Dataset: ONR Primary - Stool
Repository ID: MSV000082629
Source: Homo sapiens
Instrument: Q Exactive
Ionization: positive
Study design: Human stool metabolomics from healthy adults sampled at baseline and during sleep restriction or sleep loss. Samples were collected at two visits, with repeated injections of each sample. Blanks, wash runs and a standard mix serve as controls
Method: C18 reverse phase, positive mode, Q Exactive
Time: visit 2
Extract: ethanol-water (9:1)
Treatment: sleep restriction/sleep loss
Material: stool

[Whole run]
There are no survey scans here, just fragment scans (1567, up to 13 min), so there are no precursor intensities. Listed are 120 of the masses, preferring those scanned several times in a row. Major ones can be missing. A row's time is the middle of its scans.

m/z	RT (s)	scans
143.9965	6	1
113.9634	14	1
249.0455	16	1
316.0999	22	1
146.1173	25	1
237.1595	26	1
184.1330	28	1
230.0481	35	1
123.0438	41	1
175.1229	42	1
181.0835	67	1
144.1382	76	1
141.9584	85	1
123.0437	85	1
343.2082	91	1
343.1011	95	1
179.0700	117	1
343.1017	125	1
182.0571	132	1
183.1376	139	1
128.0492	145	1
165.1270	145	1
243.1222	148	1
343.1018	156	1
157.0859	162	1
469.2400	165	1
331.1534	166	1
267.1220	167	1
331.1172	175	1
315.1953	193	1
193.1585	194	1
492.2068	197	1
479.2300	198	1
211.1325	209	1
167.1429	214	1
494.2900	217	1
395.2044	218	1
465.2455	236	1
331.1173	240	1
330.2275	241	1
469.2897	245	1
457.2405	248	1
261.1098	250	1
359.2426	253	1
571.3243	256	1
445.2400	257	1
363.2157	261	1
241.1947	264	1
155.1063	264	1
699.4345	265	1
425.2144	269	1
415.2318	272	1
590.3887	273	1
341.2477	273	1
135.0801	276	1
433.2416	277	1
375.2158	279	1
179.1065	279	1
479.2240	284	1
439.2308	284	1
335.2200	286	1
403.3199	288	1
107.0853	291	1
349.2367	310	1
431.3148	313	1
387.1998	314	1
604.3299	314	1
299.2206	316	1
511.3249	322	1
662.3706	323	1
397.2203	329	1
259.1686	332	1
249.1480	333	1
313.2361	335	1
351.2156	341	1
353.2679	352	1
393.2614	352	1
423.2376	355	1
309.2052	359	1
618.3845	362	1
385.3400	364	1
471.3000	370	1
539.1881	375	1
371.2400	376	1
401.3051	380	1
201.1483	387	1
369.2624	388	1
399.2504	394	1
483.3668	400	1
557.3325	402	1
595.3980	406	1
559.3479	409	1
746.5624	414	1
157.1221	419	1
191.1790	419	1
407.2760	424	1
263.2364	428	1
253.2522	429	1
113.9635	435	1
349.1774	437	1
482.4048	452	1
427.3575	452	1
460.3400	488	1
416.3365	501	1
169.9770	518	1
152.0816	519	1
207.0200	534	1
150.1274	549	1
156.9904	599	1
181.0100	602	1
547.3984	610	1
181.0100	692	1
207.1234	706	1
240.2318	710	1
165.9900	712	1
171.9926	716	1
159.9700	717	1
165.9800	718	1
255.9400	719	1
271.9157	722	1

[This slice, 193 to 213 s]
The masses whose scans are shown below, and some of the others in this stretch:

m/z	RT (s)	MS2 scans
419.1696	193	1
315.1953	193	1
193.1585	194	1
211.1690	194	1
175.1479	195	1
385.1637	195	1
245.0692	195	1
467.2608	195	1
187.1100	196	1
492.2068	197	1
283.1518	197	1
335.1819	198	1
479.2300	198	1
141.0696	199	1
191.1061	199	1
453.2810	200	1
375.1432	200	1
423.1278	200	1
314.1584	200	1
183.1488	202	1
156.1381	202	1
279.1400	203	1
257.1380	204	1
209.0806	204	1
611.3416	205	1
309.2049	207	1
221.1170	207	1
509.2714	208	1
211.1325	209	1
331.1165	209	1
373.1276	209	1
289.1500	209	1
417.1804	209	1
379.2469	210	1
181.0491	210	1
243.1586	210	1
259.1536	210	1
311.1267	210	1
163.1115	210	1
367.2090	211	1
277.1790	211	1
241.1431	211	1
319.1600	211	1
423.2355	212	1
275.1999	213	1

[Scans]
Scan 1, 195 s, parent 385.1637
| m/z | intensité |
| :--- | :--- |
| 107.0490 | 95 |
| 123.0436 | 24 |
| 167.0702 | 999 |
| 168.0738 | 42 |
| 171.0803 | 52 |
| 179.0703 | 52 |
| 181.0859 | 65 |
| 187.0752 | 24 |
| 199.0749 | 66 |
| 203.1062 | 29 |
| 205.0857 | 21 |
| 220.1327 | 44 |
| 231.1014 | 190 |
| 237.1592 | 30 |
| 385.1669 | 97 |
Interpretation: Ion C22H25O6+, likely [M+H]+ of C22H24O6; structure open. Confidence 0.75.
Peak assignments: 107.0490 = C7H7O+ | 167.0702 = C9H11O3+ | 171.0803 = C12H11O+ | 179.0703 = C10H11O3+ | 181.0859 = C10H13O3+ | 199.0749 = C13H11O2+ | 231.1014 = C14H15O3+ | 385.1669 = C22H25O6+ precursor

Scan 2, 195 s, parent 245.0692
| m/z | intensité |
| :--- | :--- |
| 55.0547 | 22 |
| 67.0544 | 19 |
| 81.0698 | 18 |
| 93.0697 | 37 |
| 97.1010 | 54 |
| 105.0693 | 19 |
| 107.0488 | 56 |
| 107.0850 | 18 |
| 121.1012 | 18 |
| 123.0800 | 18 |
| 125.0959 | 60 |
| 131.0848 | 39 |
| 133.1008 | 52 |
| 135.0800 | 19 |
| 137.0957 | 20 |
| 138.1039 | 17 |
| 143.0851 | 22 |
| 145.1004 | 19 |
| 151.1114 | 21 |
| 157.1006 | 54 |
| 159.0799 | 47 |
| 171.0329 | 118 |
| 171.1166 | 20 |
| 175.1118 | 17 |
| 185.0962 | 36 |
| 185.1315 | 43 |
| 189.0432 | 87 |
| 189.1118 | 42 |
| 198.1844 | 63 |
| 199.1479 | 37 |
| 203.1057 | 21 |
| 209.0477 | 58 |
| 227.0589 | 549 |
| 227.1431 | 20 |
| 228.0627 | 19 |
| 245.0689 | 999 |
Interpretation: Likely metal adduct ion. A better scan would help confirm this. Confidence 0.90.

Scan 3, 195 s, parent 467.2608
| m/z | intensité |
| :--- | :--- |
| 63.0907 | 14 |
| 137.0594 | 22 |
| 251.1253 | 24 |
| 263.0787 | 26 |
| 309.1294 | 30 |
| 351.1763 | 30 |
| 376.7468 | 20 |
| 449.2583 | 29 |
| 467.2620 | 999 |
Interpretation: Tentative composition C23H40NaO8+.

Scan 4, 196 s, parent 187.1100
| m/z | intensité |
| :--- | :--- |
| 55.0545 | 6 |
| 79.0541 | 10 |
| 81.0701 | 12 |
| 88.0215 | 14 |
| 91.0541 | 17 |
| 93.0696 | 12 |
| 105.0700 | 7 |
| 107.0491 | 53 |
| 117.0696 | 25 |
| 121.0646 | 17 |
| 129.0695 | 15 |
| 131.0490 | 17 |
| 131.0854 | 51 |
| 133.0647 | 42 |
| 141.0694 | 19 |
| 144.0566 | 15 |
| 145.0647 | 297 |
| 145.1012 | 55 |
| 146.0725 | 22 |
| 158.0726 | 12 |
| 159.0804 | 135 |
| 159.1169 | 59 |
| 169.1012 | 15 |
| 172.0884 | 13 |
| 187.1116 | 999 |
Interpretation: Small ions: 169.1012 C13H13+, 159.1169 C12H15+, 145.1012 C11H13+, 141.0694 C11H9+, 131.0854 C10H11+, 129.0695 C10H9+, 121.0646 C8H9O+, 117.0696 C9H9+, 107.0491 C7H7O+, 91.0541 C7H7+.

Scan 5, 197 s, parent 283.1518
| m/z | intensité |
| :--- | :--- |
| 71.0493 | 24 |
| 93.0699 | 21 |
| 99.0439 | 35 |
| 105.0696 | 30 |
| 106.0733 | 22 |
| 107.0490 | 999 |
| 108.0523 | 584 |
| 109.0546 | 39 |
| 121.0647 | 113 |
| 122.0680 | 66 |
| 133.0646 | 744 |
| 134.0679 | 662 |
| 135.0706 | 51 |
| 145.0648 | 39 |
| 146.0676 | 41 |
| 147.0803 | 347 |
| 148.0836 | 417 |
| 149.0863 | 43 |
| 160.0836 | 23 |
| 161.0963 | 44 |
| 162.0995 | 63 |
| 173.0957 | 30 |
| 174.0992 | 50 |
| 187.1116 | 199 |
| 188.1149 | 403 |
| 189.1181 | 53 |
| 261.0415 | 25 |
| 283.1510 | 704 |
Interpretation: No confident match or formula.

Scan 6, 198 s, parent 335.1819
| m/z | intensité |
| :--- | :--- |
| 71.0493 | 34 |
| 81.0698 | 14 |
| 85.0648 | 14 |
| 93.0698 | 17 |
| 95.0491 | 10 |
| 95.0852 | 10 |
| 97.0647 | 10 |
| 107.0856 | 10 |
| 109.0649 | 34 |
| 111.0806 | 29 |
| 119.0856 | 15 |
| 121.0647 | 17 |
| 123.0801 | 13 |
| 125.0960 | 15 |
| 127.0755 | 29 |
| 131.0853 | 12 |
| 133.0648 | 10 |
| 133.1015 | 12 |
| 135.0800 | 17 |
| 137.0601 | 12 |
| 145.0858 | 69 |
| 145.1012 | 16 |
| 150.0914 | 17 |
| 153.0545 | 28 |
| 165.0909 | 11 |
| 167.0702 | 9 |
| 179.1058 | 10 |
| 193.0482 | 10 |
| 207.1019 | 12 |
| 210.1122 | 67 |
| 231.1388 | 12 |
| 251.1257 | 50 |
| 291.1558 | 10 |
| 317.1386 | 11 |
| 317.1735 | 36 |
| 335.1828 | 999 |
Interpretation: Ion C17H28NaO5+, likely [M+Na]+ of C17H28O5; structure open. Confidence 0.73.
Peak assignments: 71.0493 = C4H7O+ | 81.0698 = C6H9+ | 85.0648 = C5H9O+ | 93.0698 = C7H9+ | 95.0491 = C6H7O+ | 95.0852 = C7H11+ | 97.0647 = C6H9O+ | 107.0856 = C8H11+ | 109.0649 = C7H9O+ | 111.0806 = C7H11O+ | 119.0856 = C9H11+ | 121.0647 = C8H9O+ | 123.0801 = C8H11O+ | 125.0960 = C8H13O+ | 127.0755 = C7H11O2+ | 131.0853 = C10H11+ | 133.0648 = C9H9O+ | 133.1015 = C10H13+ | 135.0800 = C9H11O+ | 137.0601 = C8H9O2+ | 145.0858 = C7H13O3+ | 145.1012 = C11H13+ | 153.0545 = C8H9O3+ | 165.0909 = C10H13O2+ | 167.0702 = C9H11O3+ | 179.1058 = C11H15O2+ | 207.1019 = C12H15O3+ | 251.1257 = C12H20NaO4+ (C5H8O lost) | 291.1558 = C15H24NaO4+ (C2H4O lost) | 335.1828 = C17H28NaO5+ precursor

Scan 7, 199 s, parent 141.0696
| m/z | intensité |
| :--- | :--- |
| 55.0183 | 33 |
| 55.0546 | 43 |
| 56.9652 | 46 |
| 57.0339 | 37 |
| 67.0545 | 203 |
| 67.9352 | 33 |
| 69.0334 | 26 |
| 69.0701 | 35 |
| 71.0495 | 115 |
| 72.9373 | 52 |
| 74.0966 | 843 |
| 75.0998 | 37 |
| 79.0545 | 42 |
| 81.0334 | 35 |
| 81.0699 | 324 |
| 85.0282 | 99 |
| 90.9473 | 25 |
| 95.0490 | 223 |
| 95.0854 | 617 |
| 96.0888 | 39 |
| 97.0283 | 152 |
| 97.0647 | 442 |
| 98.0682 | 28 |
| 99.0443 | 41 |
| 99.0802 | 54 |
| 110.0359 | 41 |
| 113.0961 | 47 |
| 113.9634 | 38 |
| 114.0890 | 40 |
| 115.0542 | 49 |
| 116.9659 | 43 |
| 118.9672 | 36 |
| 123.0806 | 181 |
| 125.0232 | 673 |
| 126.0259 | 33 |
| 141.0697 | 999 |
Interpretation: Tentative composition C11H9+. The call may need more than this one scan.

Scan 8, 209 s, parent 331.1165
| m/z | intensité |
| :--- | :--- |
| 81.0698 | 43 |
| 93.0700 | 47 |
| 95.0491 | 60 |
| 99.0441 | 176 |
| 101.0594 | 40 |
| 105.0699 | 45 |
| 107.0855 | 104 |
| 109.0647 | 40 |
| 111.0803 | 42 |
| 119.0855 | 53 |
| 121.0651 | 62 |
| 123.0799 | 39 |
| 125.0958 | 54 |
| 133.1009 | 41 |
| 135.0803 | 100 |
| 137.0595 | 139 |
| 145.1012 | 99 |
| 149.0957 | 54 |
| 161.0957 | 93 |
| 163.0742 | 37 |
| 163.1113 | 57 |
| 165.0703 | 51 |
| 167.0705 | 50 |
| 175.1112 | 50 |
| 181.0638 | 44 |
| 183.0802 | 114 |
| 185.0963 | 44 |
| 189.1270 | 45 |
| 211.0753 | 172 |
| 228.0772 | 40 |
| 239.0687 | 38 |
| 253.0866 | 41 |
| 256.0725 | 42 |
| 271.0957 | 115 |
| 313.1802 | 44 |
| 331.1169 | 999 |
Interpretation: Tentative composition C18H19O6+. Confidence 0.83.
Peak assignments: 81.0698 = C6H9+ | 93.0700 = C7H9+ | 95.0491 = C6H7O+ | 99.0441 = C5H7O2+ | 101.0594 = C5H9O2+ | 105.0699 = C8H9+ | 107.0855 = C8H11+ | 109.0647 = C7H9O+ | 111.0803 = C7H11O+ | 119.0855 = C9H11+ | 121.0651 = C8H9O+ | 123.0799 = C8H11O+ | 125.0958 = C8H13O+ | 133.1009 = C10H13+ | 135.0803 = C9H11O+ | 137.0595 = C8H9O2+ | 145.1012 = C11H13+ | 149.0957 = C10H13O+ | 161.0957 = C11H13O+ | 163.1113 = C11H15O+ | 165.0703 = C13H9+ | 167.0705 = C9H11O3+ | 175.1112 = C12H15O+ | 181.0638 = C13H9O+ | 183.0802 = C13H11O+ | 185.0963 = C13H13O+ | 211.0753 = C14H11O2+ | 228.0772 = C14H12O3+• | 253.0866 = C16H13O3+ (C2H6O3 lost) | 256.0725 = C15H12O4+• | 271.0957 = C16H15O4+ (C2H4O2 lost) | 331.1169 = C18H19O6+ precursor

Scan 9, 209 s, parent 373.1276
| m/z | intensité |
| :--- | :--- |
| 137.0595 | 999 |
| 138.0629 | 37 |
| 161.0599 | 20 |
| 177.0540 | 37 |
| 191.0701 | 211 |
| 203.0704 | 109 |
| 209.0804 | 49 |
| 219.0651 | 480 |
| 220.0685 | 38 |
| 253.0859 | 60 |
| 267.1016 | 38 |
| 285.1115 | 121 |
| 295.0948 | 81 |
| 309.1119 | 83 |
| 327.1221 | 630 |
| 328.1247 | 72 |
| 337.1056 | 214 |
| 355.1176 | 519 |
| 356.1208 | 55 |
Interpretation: The ion is C20H21O7+. Confidence 1.00.
Peak assignments: 137.0595 = C8H9O2+ | 191.0701 = C11H11O3+ | 203.0704 = C12H11O3+ | 209.0804 = C11H13O4+ | 219.0651 = C12H11O4+ | 253.0859 = C16H13O3+ | 285.1115 = C17H17O4+ (C3H4O3 lost) | 309.1119 = C19H17O4+ (CH2O2 + H2O lost) | 327.1221 = C19H19O5+ (CH2O2 lost) | 355.1176 = C20H19O6+ (H2O lost)

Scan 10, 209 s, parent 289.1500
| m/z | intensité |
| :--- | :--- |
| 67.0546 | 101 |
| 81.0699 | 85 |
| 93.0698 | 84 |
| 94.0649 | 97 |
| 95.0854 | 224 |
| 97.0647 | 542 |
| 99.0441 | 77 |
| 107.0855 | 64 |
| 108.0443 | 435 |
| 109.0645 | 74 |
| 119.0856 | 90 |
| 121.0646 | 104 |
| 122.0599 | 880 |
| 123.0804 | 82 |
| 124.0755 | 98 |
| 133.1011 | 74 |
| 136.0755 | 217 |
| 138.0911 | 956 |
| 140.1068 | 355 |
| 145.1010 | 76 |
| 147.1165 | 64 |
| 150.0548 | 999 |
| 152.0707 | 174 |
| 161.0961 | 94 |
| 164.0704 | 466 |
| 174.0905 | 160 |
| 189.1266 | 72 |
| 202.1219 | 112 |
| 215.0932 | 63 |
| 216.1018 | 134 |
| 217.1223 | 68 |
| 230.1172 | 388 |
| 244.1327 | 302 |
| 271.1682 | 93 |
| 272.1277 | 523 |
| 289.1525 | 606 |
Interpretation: Small ions: 152.0707 C8H10NO2+, 147.1165 C11H15+, 124.0755 C7H10NO+, 122.0599 C7H8NO+, 108.0443 C6H6NO+, 94.0649 C6H8N+, 81.0699 C6H9+, 67.0546 C5H7+.

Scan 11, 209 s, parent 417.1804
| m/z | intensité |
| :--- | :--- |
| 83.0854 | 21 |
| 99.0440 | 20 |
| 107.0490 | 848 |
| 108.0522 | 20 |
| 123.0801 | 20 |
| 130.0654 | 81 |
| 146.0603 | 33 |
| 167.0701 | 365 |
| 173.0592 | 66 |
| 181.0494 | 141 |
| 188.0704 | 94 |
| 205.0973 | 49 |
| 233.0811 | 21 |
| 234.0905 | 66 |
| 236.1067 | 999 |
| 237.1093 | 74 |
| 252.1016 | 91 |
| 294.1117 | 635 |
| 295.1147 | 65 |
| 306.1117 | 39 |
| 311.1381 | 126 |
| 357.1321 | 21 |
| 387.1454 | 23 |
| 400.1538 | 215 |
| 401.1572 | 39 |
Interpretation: Tentative composition C25H25N2O4+. Confidence 0.88.
Peak assignments: 107.0490 = C7H7O+ | 130.0654 = C9H8N+ | 167.0701 = C9H11O3+ | 173.0592 = C11H9O2+ | 181.0494 = C9H9O4+ | 188.0704 = C11H10NO2+ | 205.0973 = C11H13N2O2+ | 234.0905 = C16H12NO+ | 236.1067 = C16H14NO+ | 252.1016 = C16H14NO2+ | 294.1117 = C18H16NO3+ | 311.1381 = C18H19N2O3+ | 400.1538 = C25H22NO4+ (NH3 lost)

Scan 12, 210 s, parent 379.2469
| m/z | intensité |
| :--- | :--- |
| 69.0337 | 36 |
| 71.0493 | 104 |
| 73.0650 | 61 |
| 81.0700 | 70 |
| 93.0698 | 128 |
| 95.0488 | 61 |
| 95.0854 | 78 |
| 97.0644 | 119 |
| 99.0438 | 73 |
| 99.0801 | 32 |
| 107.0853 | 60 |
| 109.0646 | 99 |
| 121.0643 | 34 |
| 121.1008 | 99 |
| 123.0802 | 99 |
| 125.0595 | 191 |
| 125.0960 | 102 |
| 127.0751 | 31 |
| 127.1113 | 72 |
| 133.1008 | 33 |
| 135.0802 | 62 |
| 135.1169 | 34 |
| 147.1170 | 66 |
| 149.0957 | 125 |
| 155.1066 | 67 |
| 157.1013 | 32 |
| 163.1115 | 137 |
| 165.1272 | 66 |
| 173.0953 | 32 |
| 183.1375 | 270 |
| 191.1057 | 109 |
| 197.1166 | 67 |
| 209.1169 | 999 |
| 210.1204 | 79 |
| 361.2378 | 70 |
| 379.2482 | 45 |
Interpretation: The ion is C22H35O5+. Confidence 1.00.
Peak assignments: 71.0493 = C4H7O+ | 73.0650 = C4H9O+ | 81.0700 = C6H9+ | 93.0698 = C7H9+ | 95.0488 = C6H7O+ | 95.0854 = C7H11+ | 97.0644 = C6H9O+ | 99.0438 = C5H7O2+ | 107.0853 = C8H11+ | 109.0646 = C7H9O+ | 121.1008 = C9H13+ | 123.0802 = C8H11O+ | 125.0595 = C7H9O2+ | 125.0960 = C8H13O+ | 127.1113 = C8H15O+ | 135.0802 = C9H11O+ | 147.1170 = C11H15+ | 149.0957 = C10H13O+ | 155.1066 = C9H15O2+ | 163.1115 = C11H15O+ | 165.1272 = C11H17O+ | 183.1375 = C11H19O2+ | 191.1057 = C12H15O2+ | 197.1166 = C11H17O3+ | 209.1169 = C12H17O3+ | 361.2378 = C22H33O4+ (H2O lost) | 379.2482 = C22H35O5+ precursor

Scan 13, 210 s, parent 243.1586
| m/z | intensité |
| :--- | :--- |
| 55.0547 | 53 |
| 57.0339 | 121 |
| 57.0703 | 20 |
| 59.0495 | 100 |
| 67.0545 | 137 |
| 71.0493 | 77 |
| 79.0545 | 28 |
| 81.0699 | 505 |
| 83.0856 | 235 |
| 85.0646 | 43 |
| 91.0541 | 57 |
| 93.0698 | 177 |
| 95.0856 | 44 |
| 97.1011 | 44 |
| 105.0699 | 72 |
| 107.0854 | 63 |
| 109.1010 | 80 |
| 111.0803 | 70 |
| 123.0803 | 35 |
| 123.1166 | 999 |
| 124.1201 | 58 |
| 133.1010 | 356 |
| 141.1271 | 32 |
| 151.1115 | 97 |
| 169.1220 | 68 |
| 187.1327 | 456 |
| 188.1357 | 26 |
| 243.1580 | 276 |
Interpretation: Ion C13H23O4+, likely [M+H]+ of C13H22O4; structure open. Confidence 0.96.
Peak assignments: 55.0547 = C4H7+ | 57.0339 = C3H5O+ | 59.0495 = C3H7O+ | 67.0545 = C5H7+ | 71.0493 = C4H7O+ | 81.0699 = C6H9+ | 83.0856 = C6H11+ | 85.0646 = C5H9O+ | 91.0541 = C7H7+ | 93.0698 = C7H9+ | 95.0856 = C7H11+ | 97.1011 = C7H13+ | 105.0699 = C8H9+ | 107.0854 = C8H11+ | 109.1010 = C8H13+ | 111.0803 = C7H11O+ | 123.1166 = C9H15+ | 133.1010 = C10H13+ | 151.1115 = C10H15O+ (C3H8O3 lost) | 169.1220 = C10H17O2+ (C3H6O2 lost) | 187.1327 = C10H19O3+ (C3H4O lost) | 243.1580 = C13H23O4+ precursor

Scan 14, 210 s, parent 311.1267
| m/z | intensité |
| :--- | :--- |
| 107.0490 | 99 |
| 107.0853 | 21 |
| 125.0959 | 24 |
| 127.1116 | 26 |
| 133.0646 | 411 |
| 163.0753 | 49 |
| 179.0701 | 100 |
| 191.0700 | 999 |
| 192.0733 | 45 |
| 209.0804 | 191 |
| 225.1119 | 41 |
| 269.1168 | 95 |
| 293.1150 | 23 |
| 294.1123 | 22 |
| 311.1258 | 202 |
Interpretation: The ion is C19H19O4+. Confidence 0.99.
Peak assignments: 107.0490 = C7H7O+ | 133.0646 = C9H9O+ | 163.0753 = C10H11O2+ | 179.0701 = C10H11O3+ | 191.0700 = C11H11O3+ | 209.0804 = C11H13O4+ | 269.1168 = C17H17O3+ (C2H2O lost) | 311.1258 = C19H19O4+ precursor

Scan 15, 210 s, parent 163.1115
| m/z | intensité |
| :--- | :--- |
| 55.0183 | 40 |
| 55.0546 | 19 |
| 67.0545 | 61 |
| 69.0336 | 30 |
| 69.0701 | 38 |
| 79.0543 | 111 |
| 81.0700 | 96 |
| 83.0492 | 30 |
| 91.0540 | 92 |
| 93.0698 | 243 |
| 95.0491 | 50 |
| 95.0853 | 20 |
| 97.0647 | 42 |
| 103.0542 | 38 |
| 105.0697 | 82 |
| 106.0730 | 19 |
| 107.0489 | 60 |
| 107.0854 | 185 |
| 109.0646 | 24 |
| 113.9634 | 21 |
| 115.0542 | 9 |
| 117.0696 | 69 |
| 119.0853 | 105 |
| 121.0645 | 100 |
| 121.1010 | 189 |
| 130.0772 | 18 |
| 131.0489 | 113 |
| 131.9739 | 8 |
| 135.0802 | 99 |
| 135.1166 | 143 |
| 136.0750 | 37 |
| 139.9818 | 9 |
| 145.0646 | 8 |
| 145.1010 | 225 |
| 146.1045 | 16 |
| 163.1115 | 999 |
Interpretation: Level 3: related to the [M+H-2H2O]+ ion of Dihydrojasmonic Acid, CCCCCC1C(=O)CCC1CC(=O)O, with -CH2 (-14.0157 Da). Ion formula C11H15O+. The scaffold is a hypothesis.
Peak assignments: 55.0183 = C3H3O+ | 55.0546 = C4H7+ | 67.0545 = C5H7+ (C6H8O lost) | 69.0336 = C4H5O+ (C7H10 lost) | 69.0701 = C5H9+ (C6H6O lost) | 79.0543 = C6H7+ (C5H8O lost) | 81.0700 = C6H9+ (C5H6O lost) | 83.0492 = C5H7O+ (C6H8 lost) | 91.0540 = C7H7+ (C4H8O lost) | 93.0698 = C7H9+ (C4H6O lost) | 95.0491 = C6H7O+ (C5H8 lost) | 95.0853 = C7H11+ (C4H4O lost) | 97.0647 = C6H9O+ (C5H6 lost) | 103.0542 = C8H7+ (C3H8O lost) | 105.0697 = C8H9+ (C3H6O lost) | 107.0489 = C7H7O+ (C4H8 lost) | 107.0854 = C8H11+ (C3H4O lost) | 109.0646 = C7H9O+ (C4H6 lost) | 117.0696 = C9H9+ (C2H6O lost) | 119.0853 = C9H11+ (C2H4O lost) | 121.0645 = C8H9O+ (C3H6 lost) | 121.1010 = C9H13+ (C2H2O lost) | 135.0802 = C9H11O+ (C2H4 lost) | 135.1166 = C10H15+ (CO lost) | 145.1010 = C11H13+ (H2O lost) | 163.1115 = C11H15O+ precursor

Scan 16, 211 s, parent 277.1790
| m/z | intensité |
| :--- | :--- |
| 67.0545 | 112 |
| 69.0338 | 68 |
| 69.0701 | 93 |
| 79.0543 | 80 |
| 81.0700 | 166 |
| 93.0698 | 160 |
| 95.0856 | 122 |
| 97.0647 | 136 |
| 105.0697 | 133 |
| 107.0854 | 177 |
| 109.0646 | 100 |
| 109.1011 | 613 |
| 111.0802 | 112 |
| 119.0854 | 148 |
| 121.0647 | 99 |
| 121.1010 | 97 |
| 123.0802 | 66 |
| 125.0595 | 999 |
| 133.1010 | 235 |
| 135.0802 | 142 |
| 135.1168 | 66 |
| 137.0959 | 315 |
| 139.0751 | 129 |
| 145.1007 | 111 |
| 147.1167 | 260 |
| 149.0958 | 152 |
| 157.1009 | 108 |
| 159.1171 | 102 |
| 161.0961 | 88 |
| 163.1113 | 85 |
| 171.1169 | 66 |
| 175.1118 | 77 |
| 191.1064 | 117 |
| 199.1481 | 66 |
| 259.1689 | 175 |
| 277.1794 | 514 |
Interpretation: The ion is C17H25O3+. Confidence 1.00.
Peak assignments: 67.0545 = C5H7+ | 69.0338 = C4H5O+ | 69.0701 = C5H9+ | 79.0543 = C6H7+ | 81.0700 = C6H9+ | 93.0698 = C7H9+ | 95.0856 = C7H11+ | 97.0647 = C6H9O+ | 105.0697 = C8H9+ | 107.0854 = C8H11+ | 109.0646 = C7H9O+ | 109.1011 = C8H13+ | 111.0802 = C7H11O+ | 119.0854 = C9H11+ | 121.0647 = C8H9O+ | 121.1010 = C9H13+ | 123.0802 = C8H11O+ | 125.0595 = C7H9O2+ | 133.1010 = C10H13+ | 135.0802 = C9H11O+ | 135.1168 = C10H15+ | 137.0959 = C9H13O+ | 139.0751 = C8H11O2+ | 145.1007 = C11H13+ | 147.1167 = C11H15+ | 149.0958 = C10H13O+ | 157.1009 = C12H13+ | 159.1171 = C12H15+ | 161.0961 = C11H13O+ | 163.1113 = C11H15O+ | 171.1169 = C13H15+ | 175.1118 = C12H15O+ | 191.1064 = C12H15O2+ (C5H10O lost) | 199.1481 = C15H19+ (C2H6O3 lost) | 259.1689 = C17H23O2+ (H2O lost) | 277.1794 = C17H25O3+ precursor

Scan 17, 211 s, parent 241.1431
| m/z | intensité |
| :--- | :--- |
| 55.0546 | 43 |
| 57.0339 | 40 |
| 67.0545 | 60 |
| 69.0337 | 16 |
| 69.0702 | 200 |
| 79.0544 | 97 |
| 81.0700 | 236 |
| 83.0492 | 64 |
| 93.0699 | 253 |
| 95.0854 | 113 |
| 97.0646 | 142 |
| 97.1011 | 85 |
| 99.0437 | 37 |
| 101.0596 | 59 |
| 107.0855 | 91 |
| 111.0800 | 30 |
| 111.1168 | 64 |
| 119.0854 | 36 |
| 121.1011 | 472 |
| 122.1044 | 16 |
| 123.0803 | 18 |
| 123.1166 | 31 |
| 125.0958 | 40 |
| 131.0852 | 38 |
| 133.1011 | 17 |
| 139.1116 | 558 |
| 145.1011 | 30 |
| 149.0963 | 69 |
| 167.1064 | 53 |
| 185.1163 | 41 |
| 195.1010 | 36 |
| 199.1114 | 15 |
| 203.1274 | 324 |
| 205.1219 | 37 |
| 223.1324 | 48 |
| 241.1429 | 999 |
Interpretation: Level 3: related to the [M+H-H2O]+ ion of 10-Methoxy-10-oxodecanoic acid, COC(=O)CCCCCCCCC(=O)O, with +C2H2O (+42.0106 Da). That gives C13H21O4+. The formula is firmer than the structure.
Peak assignments: 55.0546 = C4H7+ | 57.0339 = C3H5O+ | 67.0545 = C5H7+ | 69.0337 = C4H5O+ | 69.0702 = C5H9+ | 79.0544 = C6H7+ | 81.0700 = C6H9+ | 83.0492 = C5H7O+ | 93.0699 = C7H9+ | 95.0854 = C7H11+ | 97.0646 = C6H9O+ | 97.1011 = C7H13+ | 99.0437 = C5H7O2+ | 101.0596 = C5H9O2+ | 107.0855 = C8H11+ | 111.0800 = C7H11O+ | 111.1168 = C8H15+ | 119.0854 = C9H11+ | 121.1011 = C9H13+ | 123.0803 = C8H11O+ | 125.0958 = C8H13O+ | 131.0852 = C10H11+ | 139.1116 = C9H15O+ | 149.0963 = C10H13O+ (C3H8O3 lost) | 241.1429 = C13H21O4+ precursor

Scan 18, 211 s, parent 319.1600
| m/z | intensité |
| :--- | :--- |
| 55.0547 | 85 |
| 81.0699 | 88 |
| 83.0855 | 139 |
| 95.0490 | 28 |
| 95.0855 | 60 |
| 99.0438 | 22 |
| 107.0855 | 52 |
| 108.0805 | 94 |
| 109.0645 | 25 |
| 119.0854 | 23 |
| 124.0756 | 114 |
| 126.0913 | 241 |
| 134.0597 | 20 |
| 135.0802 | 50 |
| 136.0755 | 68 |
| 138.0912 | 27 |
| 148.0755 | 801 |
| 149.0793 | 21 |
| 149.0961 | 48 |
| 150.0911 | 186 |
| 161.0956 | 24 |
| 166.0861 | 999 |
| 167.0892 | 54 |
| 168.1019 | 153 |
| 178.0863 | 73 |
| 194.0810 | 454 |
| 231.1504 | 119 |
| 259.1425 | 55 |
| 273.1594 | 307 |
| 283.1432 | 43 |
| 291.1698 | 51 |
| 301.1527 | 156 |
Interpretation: Formula candidates: C12H23N4O6+ 0.59. If right, neutral C12H22N4O6, [M+H]+. If C12H23N4O6+: fragment formulas: 194.0810 C10H12NO3+, 178.0863 C10H12NO2+, 168.1019 C9H14NO2+, 166.0861 C9H12NO2+, 150.0911 C9H12NO+, 149.0961 C10H13O+, 148.0755 C9H10NO+, 136.0755 C8H10NO+, 135.0802 C9H11O+, 126.0913 C7H12NO+, 124.0756 C7H10NO+, 108.0805 C7H10N+, 107.0855 C8H11+, 95.0855 C7H11+, 83.0855 C6H11+, 81.0699 C6H9+, 55.0547 C4H7+.

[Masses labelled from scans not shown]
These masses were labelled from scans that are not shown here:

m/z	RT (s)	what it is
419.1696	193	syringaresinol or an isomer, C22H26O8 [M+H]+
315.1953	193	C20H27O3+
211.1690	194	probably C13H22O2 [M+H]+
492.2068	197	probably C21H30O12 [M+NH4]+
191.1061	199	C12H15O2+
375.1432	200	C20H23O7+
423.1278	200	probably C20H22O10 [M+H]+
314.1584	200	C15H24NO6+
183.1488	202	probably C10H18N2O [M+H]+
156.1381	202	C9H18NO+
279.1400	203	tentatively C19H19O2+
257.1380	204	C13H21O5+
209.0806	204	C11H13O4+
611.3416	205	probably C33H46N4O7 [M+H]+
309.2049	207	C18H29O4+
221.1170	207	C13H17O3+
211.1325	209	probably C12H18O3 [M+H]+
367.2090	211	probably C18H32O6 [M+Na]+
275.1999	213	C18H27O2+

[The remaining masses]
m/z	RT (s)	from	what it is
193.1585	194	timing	probably [M+H-H2O]+ of the molecule that gives 211.1690 (C13H22O2)
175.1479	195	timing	probably [M+H-2H2O]+ of the molecule that gives 211.1690 (C13H22O2)
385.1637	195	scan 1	probably C22H24O6 [M+H]+
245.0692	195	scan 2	probably a metal adduct ion
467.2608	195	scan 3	tentatively C23H40NaO8+
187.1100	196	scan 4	no label
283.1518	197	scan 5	no label
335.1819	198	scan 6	probably C17H28O5 [M+Na]+
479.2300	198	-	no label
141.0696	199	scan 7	tentatively C11H9+
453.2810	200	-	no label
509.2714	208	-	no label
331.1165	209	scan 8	tentatively C18H19O6+
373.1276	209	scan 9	C20H21O7+
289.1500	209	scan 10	no label
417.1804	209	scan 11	tentatively C25H25N2O4+
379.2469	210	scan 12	C22H35O5+
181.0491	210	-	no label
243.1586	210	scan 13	probably C13H22O4 [M+H]+
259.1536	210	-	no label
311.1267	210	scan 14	C19H19O4+
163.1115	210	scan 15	C11H15O+
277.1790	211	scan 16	C17H25O3+
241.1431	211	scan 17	C13H21O4+
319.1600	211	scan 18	no label
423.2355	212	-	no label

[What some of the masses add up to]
- At 194 s, 3 masses probably come from one molecule, C13H22O2: 211.1690 [M+H]+, 193.1585 [M+H-H2O]+ and 175.1479 [M+H-2H2O]+.